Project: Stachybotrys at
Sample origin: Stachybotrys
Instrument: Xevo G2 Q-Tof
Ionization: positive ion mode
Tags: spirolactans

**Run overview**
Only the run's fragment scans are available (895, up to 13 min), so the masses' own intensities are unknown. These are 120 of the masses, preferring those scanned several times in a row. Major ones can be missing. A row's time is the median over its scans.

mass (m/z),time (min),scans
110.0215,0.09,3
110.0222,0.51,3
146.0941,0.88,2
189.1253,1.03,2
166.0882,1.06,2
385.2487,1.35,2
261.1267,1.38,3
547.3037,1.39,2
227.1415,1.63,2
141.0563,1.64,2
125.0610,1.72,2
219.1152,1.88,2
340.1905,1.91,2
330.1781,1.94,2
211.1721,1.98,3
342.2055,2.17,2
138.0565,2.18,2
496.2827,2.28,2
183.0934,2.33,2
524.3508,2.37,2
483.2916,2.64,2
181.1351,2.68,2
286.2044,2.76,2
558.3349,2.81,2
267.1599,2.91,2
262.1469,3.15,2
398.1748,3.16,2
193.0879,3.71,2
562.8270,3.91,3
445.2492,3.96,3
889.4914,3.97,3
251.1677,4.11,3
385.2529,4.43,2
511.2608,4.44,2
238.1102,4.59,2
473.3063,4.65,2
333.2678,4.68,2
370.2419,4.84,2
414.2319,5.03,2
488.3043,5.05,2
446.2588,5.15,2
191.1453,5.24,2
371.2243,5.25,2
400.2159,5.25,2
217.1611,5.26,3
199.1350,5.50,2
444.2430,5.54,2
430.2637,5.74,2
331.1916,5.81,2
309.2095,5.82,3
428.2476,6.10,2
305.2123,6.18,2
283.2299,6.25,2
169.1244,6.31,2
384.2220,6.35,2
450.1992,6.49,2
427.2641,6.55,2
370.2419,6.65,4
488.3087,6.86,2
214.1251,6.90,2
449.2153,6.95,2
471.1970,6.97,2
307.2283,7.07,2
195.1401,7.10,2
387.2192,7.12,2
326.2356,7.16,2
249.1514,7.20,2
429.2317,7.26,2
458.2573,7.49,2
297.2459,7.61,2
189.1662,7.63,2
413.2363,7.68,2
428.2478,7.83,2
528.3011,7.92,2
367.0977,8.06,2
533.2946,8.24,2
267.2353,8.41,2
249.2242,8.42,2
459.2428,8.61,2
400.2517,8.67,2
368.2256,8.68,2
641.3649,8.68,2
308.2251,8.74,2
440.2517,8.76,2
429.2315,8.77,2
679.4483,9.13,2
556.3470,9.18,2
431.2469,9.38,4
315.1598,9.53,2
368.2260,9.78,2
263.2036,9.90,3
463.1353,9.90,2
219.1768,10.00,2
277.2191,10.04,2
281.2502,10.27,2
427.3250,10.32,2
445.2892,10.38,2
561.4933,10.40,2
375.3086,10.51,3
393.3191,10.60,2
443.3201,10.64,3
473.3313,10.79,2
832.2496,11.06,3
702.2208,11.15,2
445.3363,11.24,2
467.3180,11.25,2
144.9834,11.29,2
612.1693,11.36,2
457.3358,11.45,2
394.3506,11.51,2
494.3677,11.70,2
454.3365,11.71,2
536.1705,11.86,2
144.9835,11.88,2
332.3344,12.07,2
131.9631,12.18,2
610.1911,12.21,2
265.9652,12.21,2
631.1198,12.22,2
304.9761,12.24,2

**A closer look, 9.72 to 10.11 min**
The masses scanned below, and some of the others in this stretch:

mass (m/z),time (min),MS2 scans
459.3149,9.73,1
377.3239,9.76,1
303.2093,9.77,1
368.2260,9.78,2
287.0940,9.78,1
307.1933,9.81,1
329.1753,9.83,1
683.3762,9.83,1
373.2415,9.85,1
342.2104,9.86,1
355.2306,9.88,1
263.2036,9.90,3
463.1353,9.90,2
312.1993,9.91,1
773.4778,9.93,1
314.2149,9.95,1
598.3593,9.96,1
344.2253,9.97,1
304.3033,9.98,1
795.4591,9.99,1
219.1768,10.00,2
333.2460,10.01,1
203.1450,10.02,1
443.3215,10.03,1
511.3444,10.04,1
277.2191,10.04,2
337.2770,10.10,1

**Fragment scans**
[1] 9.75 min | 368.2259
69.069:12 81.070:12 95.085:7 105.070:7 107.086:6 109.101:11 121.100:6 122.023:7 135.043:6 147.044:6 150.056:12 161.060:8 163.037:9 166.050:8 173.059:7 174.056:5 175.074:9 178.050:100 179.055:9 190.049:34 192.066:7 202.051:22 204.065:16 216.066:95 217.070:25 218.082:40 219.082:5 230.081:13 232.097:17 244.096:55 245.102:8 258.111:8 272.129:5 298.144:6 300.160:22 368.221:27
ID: Ion formula C23H30NO3+; adduct and structure open. Estimated probability 0.93. Likely class: Isoindoles and derivatives.
Peak assignments:
m/z 368.221 C23H30NO3+ (precursor)
m/z 300.160 C18H22NO3+ loss of C5H8
m/z 298.144 C18H20NO3+ loss of C5H10
m/z 272.129 C16H18NO3+ loss of C7H12
m/z 258.111 C15H16NO3+
m/z 244.096 C14H14NO3+
m/z 232.097 C13H14NO3+
m/z 230.081 C13H12NO3+
m/z 218.082 C12H12NO3+
m/z 216.066 C12H10NO3+
m/z 204.065 C11H10NO3+
m/z 192.066 C10H10NO3+
m/z 190.049 C10H8NO3+
m/z 178.050 C9H8NO3+
m/z 173.059 C11H9O2+
m/z 166.050 C8H8NO3+
m/z 161.060 C10H9O2+
m/z 150.056 C8H8NO2+
m/z 147.044 C9H7O2+
m/z 135.043 C8H7O2+
m/z 122.023 C6H4NO2+
m/z 121.100 C9H13+
m/z 109.101 C8H13+
m/z 107.086 C8H11+
m/z 105.070 C8H9+
m/z 95.085 C7H11+
m/z 81.070 C6H9+
m/z 69.069 C5H9+

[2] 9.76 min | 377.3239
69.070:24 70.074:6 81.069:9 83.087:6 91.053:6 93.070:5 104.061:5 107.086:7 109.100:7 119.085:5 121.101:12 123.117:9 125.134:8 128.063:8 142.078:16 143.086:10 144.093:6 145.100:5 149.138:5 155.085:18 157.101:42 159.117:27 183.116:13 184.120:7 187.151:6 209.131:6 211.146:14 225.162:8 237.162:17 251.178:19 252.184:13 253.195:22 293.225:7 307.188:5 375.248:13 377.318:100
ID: Ion formula C28H41+; adduct and structure open. Estimated probability 0.94. Likely class: Steroids and steroid derivatives.
Chance of each structure for C28H44O2 [M+H-2H2O]+:
5,6-Epoxyergosterol, CC(C)C(C)C=CC(C)C1CCC2C3=CC4OC45CC(O)CCC5(C)C3CCC21C, p=7%
1alpha-hydroxyvitamin D2, C=C1C(=CC=C2CCCC3(C)C2CCC3C(C)C=CC(C)C(C)C)CC(O)CC1O, p=4%
CC(C)C(C)C=CC(C)C1CCC2C3=CC=C4CC(O)CC(O)C4(C)C3CCC21C, p=4%
none of these, p=85%
Peak assignments:
m/z 377.318 C28H41+ (precursor)
m/z 293.225 C22H29+ loss of C6H12
m/z 253.195 C19H25+
m/z 251.178 C19H23+
m/z 237.162 C18H21+
m/z 225.162 C17H21+
m/z 211.146 C16H19+
m/z 209.131 C16H17+
m/z 183.116 C14H15+
m/z 159.117 C12H15+
m/z 157.101 C12H13+
m/z 155.085 C12H11+
m/z 145.100 C11H13+
m/z 144.093 C11H12+•
m/z 143.086 C11H11+
m/z 142.078 C11H10+•
m/z 128.063 C10H8+•
m/z 123.117 C9H15+
m/z 121.101 C9H13+
m/z 119.085 C9H11+
m/z 109.100 C8H13+
m/z 107.086 C8H11+
m/z 104.061 C8H8+•
m/z 93.070 C7H9+
m/z 91.053 C7H7+
m/z 81.069 C6H9+
m/z 69.070 C5H9+

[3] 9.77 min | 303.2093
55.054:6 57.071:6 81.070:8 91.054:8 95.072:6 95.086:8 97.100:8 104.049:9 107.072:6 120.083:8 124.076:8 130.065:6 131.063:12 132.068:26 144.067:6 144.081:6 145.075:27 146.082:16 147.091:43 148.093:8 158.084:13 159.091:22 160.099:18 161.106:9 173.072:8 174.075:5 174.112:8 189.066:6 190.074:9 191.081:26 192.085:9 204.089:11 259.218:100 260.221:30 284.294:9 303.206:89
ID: C18H27N2O2+; most likely C18H26N2O2 as [M+H]+. No structure assigned. Estimated probability 0.81.
Peak assignments:
m/z 303.206 C18H27N2O2+ (precursor)
m/z 259.218 C17H27N2+ loss of CO2
m/z 204.089 C11H12N2O2+•
m/z 191.081 C10H11N2O2+
m/z 189.066 C10H9N2O2+
m/z 160.099 C10H12N2+•
m/z 159.091 C10H11N2+
m/z 158.084 C10H10N2+•
m/z 147.091 C9H11N2+
m/z 145.075 C9H9N2+
m/z 144.081 C10H10N+
m/z 132.068 C8H8N2+•
m/z 130.065 C9H8N+
m/z 124.076 C7H10NO+
m/z 104.049 C7H6N+
m/z 97.100 C7H13+
m/z 91.054 C7H7+
m/z 81.070 C6H9+
m/z 57.071 C4H9+
m/z 55.054 C4H7+

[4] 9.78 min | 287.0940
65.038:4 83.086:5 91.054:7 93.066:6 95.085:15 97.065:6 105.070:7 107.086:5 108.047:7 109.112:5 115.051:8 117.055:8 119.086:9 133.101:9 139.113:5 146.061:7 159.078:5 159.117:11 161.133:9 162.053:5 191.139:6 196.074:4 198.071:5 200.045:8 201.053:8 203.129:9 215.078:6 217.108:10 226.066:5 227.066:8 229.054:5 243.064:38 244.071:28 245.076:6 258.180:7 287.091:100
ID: C16H15O5+; most likely C16H14O5 as [M+H]+. No structure assigned.

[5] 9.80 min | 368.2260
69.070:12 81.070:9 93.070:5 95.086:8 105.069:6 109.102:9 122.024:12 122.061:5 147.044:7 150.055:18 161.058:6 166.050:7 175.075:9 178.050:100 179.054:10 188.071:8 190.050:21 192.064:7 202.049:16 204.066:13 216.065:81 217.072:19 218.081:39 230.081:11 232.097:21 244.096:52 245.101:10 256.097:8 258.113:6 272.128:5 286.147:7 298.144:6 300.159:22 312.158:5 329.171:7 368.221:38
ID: Ion formula C23H30NO3+; adduct and structure open. Estimated probability 0.93. Likely class: Isoindoles and derivatives.
Peak assignments:
m/z 368.221 C23H30NO3+ (precursor)
m/z 312.158 C19H22NO3+ loss of C4H8
m/z 300.159 C18H22NO3+ loss of C5H8
m/z 298.144 C18H20NO3+ loss of C5H10
m/z 272.128 C16H18NO3+ loss of C7H12
m/z 258.113 C15H16NO3+
m/z 256.097 C15H14NO3+
m/z 244.096 C14H14NO3+
m/z 232.097 C13H14NO3+
m/z 230.081 C13H12NO3+
m/z 218.081 C12H12NO3+
m/z 217.072 C12H11NO3+•
m/z 216.065 C12H10NO3+
m/z 204.066 C11H10NO3+
m/z 202.049 C11H8NO3+
m/z 192.064 C10H10NO3+
m/z 190.050 C10H8NO3+
m/z 188.071 C11H10NO2+
m/z 178.050 C9H8NO3+
m/z 175.075 C11H11O2+
m/z 166.050 C8H8NO3+
m/z 150.055 C8H8NO2+
m/z 147.044 C9H7O2+
m/z 122.061 C7H8NO+
m/z 122.024 C6H4NO2+
m/z 109.102 C8H13+
m/z 105.069 C8H9+
m/z 95.086 C7H11+
m/z 93.070 C7H9+
m/z 81.070 C6H9+
m/z 69.070 C5H9+

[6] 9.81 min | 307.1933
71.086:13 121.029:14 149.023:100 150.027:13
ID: C18H27O4+; most likely C18H26O4 as [M+H]+. No structure assigned. Estimated probability 1.00. Likely class: Benzene and substituted derivatives.
Chance of each structure for C18H26O4 [M+H]+:
Dipentyl phthalate, CCCCCOC(=O)c1ccccc1C(=O)OCCCCC, p=29%
none of these, p=71%
Peak assignments:
m/z 149.023 C8H5O3+
m/z 121.029 C7H5O2+
m/z 71.086 C5H11+

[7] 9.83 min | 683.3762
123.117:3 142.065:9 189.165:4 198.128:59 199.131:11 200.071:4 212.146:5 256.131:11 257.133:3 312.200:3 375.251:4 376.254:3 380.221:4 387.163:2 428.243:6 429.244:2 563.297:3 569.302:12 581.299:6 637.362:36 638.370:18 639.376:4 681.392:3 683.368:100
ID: Precursor loses CH2O2 to 637.362. Small ions: 142.065 C10H8N+, 123.117 C9H15+.

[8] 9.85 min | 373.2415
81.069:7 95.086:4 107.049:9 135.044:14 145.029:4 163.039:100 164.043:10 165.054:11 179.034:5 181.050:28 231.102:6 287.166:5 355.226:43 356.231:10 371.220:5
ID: C23H33O4+; most likely C23H32O4 as [M+H]+. No structure assigned. Estimated probability 0.94. Likely class: Prenol lipids.
Peak assignments:
m/z 355.226 C23H31O3+ loss of H2O
m/z 231.102 C14H15O3+
m/z 181.050 C9H9O4+
m/z 179.034 C9H7O4+
m/z 165.054 C9H9O3+
m/z 163.039 C9H7O3+
m/z 145.029 C9H5O2+
m/z 135.044 C8H7O2+
m/z 107.049 C7H7O+
m/z 95.086 C7H11+
m/z 81.069 C6H9+

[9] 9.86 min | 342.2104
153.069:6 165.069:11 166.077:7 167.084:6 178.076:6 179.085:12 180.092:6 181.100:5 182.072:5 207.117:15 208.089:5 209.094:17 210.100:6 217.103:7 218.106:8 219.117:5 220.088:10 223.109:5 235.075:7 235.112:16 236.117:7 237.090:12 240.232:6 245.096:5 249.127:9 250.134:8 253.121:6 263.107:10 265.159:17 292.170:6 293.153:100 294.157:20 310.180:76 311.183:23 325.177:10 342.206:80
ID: Ion formula probably C21H28NO3+. Estimated probability 0.80.
Peak assignments:
m/z 342.206 C21H28NO3+ (precursor)
m/z 310.180 C20H24NO2+ loss of CH4O
m/z 293.153 C20H21O2+
m/z 292.170 C20H22NO+
m/z 265.159 C19H21O+ loss of C2H7NO2
m/z 253.121 C17H17O2+ loss of C4H11NO
m/z 249.127 C18H17O+
m/z 209.094 C15H13O+
m/z 207.117 C16H15+
m/z 181.100 C14H13+
m/z 179.085 C14H11+
m/z 167.084 C13H11+
m/z 165.069 C13H9+
m/z 153.069 C12H9+

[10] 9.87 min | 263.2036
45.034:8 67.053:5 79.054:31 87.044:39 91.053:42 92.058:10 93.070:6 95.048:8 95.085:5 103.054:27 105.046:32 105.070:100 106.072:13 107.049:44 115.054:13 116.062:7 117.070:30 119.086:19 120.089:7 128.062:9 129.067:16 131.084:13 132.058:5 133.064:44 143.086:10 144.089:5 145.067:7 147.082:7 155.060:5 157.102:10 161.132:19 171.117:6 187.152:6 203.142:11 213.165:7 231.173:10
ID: Ion formula probably C17H27O2+. Estimated probability 0.79.
Peak assignments:
m/z 231.173 C16H23O+ loss of CH4O
m/z 203.142 C14H19O+ loss of C3H8O
m/z 161.132 C12H17+
m/z 143.086 C11H11+
m/z 133.064 C9H9O+
m/z 131.084 C10H11+
m/z 119.086 C9H11+
m/z 117.070 C9H9+
m/z 115.054 C9H7+
m/z 107.049 C7H7O+
m/z 105.070 C8H9+
m/z 103.054 C8H7+
m/z 95.085 C7H11+
m/z 93.070 C7H9+
m/z 91.053 C7H7+
m/z 87.044 C4H7O2+
m/z 79.054 C6H7+
m/z 67.053 C5H7+
m/z 45.034 C2H5O+

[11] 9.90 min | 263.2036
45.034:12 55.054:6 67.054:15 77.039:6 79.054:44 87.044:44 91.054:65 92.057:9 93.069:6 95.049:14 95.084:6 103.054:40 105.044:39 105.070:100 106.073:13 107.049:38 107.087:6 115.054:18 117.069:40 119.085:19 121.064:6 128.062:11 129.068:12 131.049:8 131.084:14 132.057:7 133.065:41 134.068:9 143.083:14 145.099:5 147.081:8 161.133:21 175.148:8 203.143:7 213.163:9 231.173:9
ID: Ion formula probably C17H27O2+. Estimated probability 0.79.
Peak assignments:
m/z 231.173 C16H23O+ loss of CH4O
m/z 213.163 C16H21+
m/z 203.143 C14H19O+ loss of C3H8O
m/z 175.148 C13H19+ loss of C4H8O2
m/z 161.133 C12H17+
m/z 147.081 C10H11O+
m/z 133.065 C9H9O+
m/z 131.084 C10H11+
m/z 131.049 C9H7O+
m/z 128.062 C10H8+•
m/z 121.064 C8H9O+
m/z 119.085 C9H11+
m/z 117.069 C9H9+
m/z 115.054 C9H7+
m/z 107.049 C7H7O+
m/z 105.070 C8H9+
m/z 103.054 C8H7+
m/z 95.084 C7H11+
m/z 95.049 C6H7O+
m/z 93.069 C7H9+
m/z 91.054 C7H7+
m/z 87.044 C4H7O2+
m/z 79.054 C6H7+
m/z 77.039 C6H5+
m/z 67.054 C5H7+
m/z 55.054 C4H7+
m/z 45.034 C2H5O+

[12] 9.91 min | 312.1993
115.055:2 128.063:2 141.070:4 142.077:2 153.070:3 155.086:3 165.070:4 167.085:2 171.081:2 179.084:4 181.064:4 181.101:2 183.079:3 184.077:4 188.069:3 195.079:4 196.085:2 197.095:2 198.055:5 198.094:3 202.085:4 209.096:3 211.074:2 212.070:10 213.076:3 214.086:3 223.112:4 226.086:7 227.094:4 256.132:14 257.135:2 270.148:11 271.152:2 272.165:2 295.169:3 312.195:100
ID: Ion formula C20H26NO2+; adduct and structure open. Estimated probability 0.91.
Peak assignments:
m/z 312.195 C20H26NO2+ (precursor)
m/z 295.169 C20H23O2+ loss of NH3
m/z 272.165 C17H22NO2+ loss of C3H4
m/z 270.148 C17H20NO2+ loss of C3H6
m/z 256.132 C16H18NO2+ loss of C4H8
m/z 227.094 C14H13NO2+•
m/z 226.086 C14H12NO2+ loss of C6H14
m/z 223.112 C16H15O+ loss of C4H11NO
m/z 214.086 C13H12NO2+ loss of C7H14
m/z 212.070 C13H10NO2+
m/z 211.074 C14H11O2+
m/z 209.096 C15H13O+
m/z 202.085 C12H12NO2+
m/z 198.055 C12H8NO2+
m/z 197.095 C14H13O+
m/z 195.079 C14H11O+
m/z 184.077 C12H10NO+
m/z 183.079 C13H11O+
m/z 181.101 C14H13+
m/z 181.064 C13H9O+
m/z 179.084 C14H11+
m/z 171.081 C12H11O+
m/z 167.085 C13H11+
m/z 165.070 C13H9+
m/z 155.086 C12H11+
m/z 153.070 C12H9+
m/z 142.077 C11H10+•
m/z 141.070 C11H9+
m/z 128.063 C10H8+•

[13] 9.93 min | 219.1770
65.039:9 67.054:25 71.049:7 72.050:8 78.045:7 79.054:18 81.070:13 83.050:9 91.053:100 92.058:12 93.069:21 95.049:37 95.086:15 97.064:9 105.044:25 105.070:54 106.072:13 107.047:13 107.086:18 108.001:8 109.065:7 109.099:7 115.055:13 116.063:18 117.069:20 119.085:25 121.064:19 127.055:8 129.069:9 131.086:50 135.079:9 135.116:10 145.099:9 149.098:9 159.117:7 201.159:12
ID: Ion formula C15H23O+; adduct and structure open. Estimated probability 1.00.
Peak assignments:
m/z 159.117 C12H15+ loss of C3H8O
m/z 135.116 C10H15+ loss of C5H8O
m/z 131.086 C10H11+ loss of C5H12O
m/z 121.064 C8H9O+ loss of C7H14
m/z 119.085 C9H11+
m/z 117.069 C9H9+
m/z 116.063 C9H8+•
m/z 115.055 C9H7+
m/z 109.065 C7H9O+
m/z 107.086 C8H11+
m/z 105.070 C8H9+
m/z 97.064 C6H9O+
m/z 95.086 C7H11+
m/z 95.049 C6H7O+
m/z 93.069 C7H9+
m/z 91.053 C7H7+
m/z 81.070 C6H9+
m/z 79.054 C6H7+
m/z 71.049 C4H7O+
m/z 67.054 C5H7+
m/z 65.039 C5H5+

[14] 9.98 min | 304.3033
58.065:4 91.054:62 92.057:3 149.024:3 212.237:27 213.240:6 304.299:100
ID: Benzododecinium, CCCCCCCCCCCC[N+](C)(C)Cc1ccccc1 or a close isomer (C21H38N, [M]+). Estimated probability 0.94. Likely class: Benzene and substituted derivatives.
Peak assignments:
m/z 304.299 C21H38N+ (precursor)
m/z 212.237 C14H30N+ loss of C7H8
m/z 91.054 C7H7+
m/z 58.065 C3H8N+

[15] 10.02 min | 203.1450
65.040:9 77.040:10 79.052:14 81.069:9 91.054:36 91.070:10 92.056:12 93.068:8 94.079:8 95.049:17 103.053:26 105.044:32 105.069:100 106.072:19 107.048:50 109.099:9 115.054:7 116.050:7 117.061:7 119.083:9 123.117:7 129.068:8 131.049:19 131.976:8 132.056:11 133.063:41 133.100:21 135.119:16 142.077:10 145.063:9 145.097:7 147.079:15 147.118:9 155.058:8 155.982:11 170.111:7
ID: Ion formula C14H19O+; adduct and structure open. Estimated probability 1.00.
Chance of each structure for C14H18O [M+H]+:
Jasminaldehyde, CCCCCC(C=O)=Cc1ccccc1, p=24%
Chamaecynone, C#CC1CCC2(C)C=CC(=O)C(C)C2C1, p=9%
Anisoxide, CC=Cc1ccc2c(c1)C(C)C(C)(C)O2, p=9%
none of these, p=58%
Peak assignments:
m/z 147.079 C10H11O+ loss of C4H8
m/z 131.049 C9H7O+ loss of C5H12
m/z 123.117 C9H15+ loss of C5H4O
m/z 115.054 C9H7+ loss of C5H12O
m/z 107.048 C7H7O+ loss of C7H12
m/z 105.069 C8H9+ loss of C6H10O
m/z 103.053 C8H7+
m/z 95.049 C6H7O+
m/z 91.054 C7H7+
m/z 81.069 C6H9+

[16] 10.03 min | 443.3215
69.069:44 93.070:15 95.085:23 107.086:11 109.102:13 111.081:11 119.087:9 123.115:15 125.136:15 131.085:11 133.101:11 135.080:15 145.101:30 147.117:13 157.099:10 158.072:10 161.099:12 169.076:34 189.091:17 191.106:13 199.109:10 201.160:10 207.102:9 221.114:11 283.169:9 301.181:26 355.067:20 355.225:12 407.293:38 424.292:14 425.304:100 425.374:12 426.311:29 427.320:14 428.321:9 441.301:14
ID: Ion formula probably C28H43O4+. Estimated probability 0.84.
Peak assignments:
m/z 426.311 C28H42O3+•
m/z 425.304 C28H41O3+ loss of H2O
m/z 407.293 C28H39O2+ loss of 2 H2O
m/z 355.225 C23H31O3+ loss of C5H12O
m/z 301.181 C19H25O3+
m/z 283.169 C19H23O2+
m/z 207.102 C12H15O3+
m/z 191.106 C12H15O2+
m/z 189.091 C12H13O2+
m/z 147.117 C11H15+
m/z 145.101 C11H13+
m/z 135.080 C9H11O+
m/z 133.101 C10H13+
m/z 131.085 C10H11+
m/z 111.081 C7H11O+
m/z 107.086 C8H11+
m/z 95.085 C7H11+
m/z 93.070 C7H9+
m/z 69.069 C5H9+

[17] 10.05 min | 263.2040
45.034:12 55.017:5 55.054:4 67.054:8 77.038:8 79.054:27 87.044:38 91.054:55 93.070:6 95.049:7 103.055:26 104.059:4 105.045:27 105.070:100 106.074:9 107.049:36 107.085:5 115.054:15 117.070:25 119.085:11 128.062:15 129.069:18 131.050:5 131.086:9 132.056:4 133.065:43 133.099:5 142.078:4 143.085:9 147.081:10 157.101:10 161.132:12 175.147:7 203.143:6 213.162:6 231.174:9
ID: Ion formula probably C17H27O2+. Estimated probability 0.79.
Peak assignments:
m/z 231.174 C16H23O+ loss of CH4O
m/z 213.162 C16H21+
m/z 203.143 C14H19O+ loss of C3H8O
m/z 175.147 C13H19+ loss of C4H8O2
m/z 161.132 C12H17+
m/z 147.081 C10H11O+
m/z 143.085 C11H11+
m/z 133.065 C9H9O+
m/z 131.086 C10H11+
m/z 131.050 C9H7O+
m/z 129.069 C10H9+
m/z 128.062 C10H8+•
m/z 119.085 C9H11+
m/z 117.070 C9H9+
m/z 115.054 C9H7+
m/z 107.085 C8H11+
m/z 107.049 C7H7O+
m/z 105.070 C8H9+
m/z 103.055 C8H7+
m/z 95.049 C6H7O+
m/z 93.070 C7H9+
m/z 91.054 C7H7+
m/z 87.044 C4H7O2+
m/z 79.054 C6H7+
m/z 77.038 C6H5+
m/z 67.054 C5H7+
m/z 55.054 C4H7+
m/z 55.017 C3H3O+
m/z 45.034 C2H5O+

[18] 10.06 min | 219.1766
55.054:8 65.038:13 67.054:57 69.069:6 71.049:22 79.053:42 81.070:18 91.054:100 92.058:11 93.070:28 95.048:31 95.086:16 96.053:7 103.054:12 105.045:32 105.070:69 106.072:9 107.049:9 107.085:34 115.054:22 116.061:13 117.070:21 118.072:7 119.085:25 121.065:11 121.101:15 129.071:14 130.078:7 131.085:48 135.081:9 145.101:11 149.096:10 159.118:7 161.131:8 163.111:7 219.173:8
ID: Ion formula C15H23O+; adduct and structure open. Estimated probability 1.00.
Peak assignments:
m/z 219.173 C15H23O+ (precursor)
m/z 163.111 C11H15O+ loss of C4H8
m/z 161.131 C12H17+ loss of C3H6O
m/z 159.118 C12H15+ loss of C3H8O
m/z 149.096 C10H13O+ loss of C5H10
m/z 145.101 C11H13+ loss of C4H10O
m/z 135.081 C9H11O+ loss of C6H12
m/z 131.085 C10H11+ loss of C5H12O
m/z 121.101 C9H13+ loss of C6H10O
m/z 121.065 C8H9O+ loss of C7H14
m/z 119.085 C9H11+
m/z 117.070 C9H9+
m/z 116.061 C9H8+•
m/z 115.054 C9H7+
m/z 107.085 C8H11+
m/z 105.070 C8H9+
m/z 103.054 C8H7+
m/z 95.086 C7H11+
m/z 95.048 C6H7O+
m/z 93.070 C7H9+
m/z 91.054 C7H7+
m/z 81.070 C6H9+
m/z 79.053 C6H7+
m/z 71.049 C4H7O+
m/z 69.069 C5H9+
m/z 67.054 C5H7+
m/z 65.038 C5H5+
m/z 55.054 C4H7+

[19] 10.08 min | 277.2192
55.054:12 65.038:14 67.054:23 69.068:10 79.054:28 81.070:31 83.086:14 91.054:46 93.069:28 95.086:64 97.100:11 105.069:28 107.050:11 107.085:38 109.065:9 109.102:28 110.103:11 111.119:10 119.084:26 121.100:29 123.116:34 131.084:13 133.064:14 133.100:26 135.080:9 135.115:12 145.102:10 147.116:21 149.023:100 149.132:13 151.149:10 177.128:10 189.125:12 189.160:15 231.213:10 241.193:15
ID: Ion formula C18H29O2+; adduct and structure open. Estimated probability 1.00.
Peak assignments:
m/z 241.193 C18H25+ loss of 2 H2O
m/z 177.128 C12H17O+
m/z 149.132 C11H17+
m/z 147.116 C11H15+
m/z 135.080 C9H11O+
m/z 133.100 C10H13+
m/z 133.064 C9H9O+
m/z 131.084 C10H11+
m/z 123.116 C9H15+
m/z 121.100 C9H13+
m/z 119.084 C9H11+
m/z 109.102 C8H13+
m/z 109.065 C7H9O+
m/z 107.085 C8H11+
m/z 107.050 C7H7O+
m/z 105.069 C8H9+
m/z 95.086 C7H11+
m/z 93.069 C7H9+
m/z 91.054 C7H7+
m/z 83.086 C6H11+
m/z 81.070 C6H9+
m/z 79.054 C6H7+
m/z 67.054 C5H7+
m/z 65.038 C5H5+
m/z 55.054 C4H7+

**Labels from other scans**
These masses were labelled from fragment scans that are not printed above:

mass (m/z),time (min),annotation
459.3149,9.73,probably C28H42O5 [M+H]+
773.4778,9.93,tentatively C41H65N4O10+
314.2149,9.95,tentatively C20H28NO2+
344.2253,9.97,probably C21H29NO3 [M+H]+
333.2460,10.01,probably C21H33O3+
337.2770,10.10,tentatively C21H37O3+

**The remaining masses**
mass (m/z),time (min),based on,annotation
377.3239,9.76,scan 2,C28H41+
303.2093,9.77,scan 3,probably C18H26N2O2 [M+H]+
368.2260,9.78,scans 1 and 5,C23H30NO3+
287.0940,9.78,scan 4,probably C16H14O5 [M+H]+
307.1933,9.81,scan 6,probably C18H26O4 [M+H]+
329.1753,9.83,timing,probably [M+Na]+ of the molecule that gives 307.1933 (C18H26O4)
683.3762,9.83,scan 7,unassigned
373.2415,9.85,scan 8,probably C23H32O4 [M+H]+
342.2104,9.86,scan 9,tentatively C21H28NO3+
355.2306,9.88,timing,probably [M+H-H2O]+ of the molecule that gives 373.2415 (C23H32O4)
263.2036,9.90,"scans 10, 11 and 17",tentatively C17H27O2+
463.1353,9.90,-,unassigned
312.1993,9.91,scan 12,C20H26NO2+
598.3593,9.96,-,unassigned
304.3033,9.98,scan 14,"Benzododecinium or an isomer, C21H38N [M]+, usually a lab contaminant"
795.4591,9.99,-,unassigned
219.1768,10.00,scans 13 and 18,C15H23O+
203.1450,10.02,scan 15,C14H19O+
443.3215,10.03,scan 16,tentatively C28H43O4+
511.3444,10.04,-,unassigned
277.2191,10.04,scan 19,C18H29O2+

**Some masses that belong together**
- At 9.81 min, 2 masses probably come from one molecule, C18H26O4: 307.1933 [M+H]+ and 329.1753 [M+Na]+.
- At 9.85 min, 2 masses probably come from one molecule, C23H32O4: 373.2415 [M+H]+ and 355.2306 [M+H-H2O]+.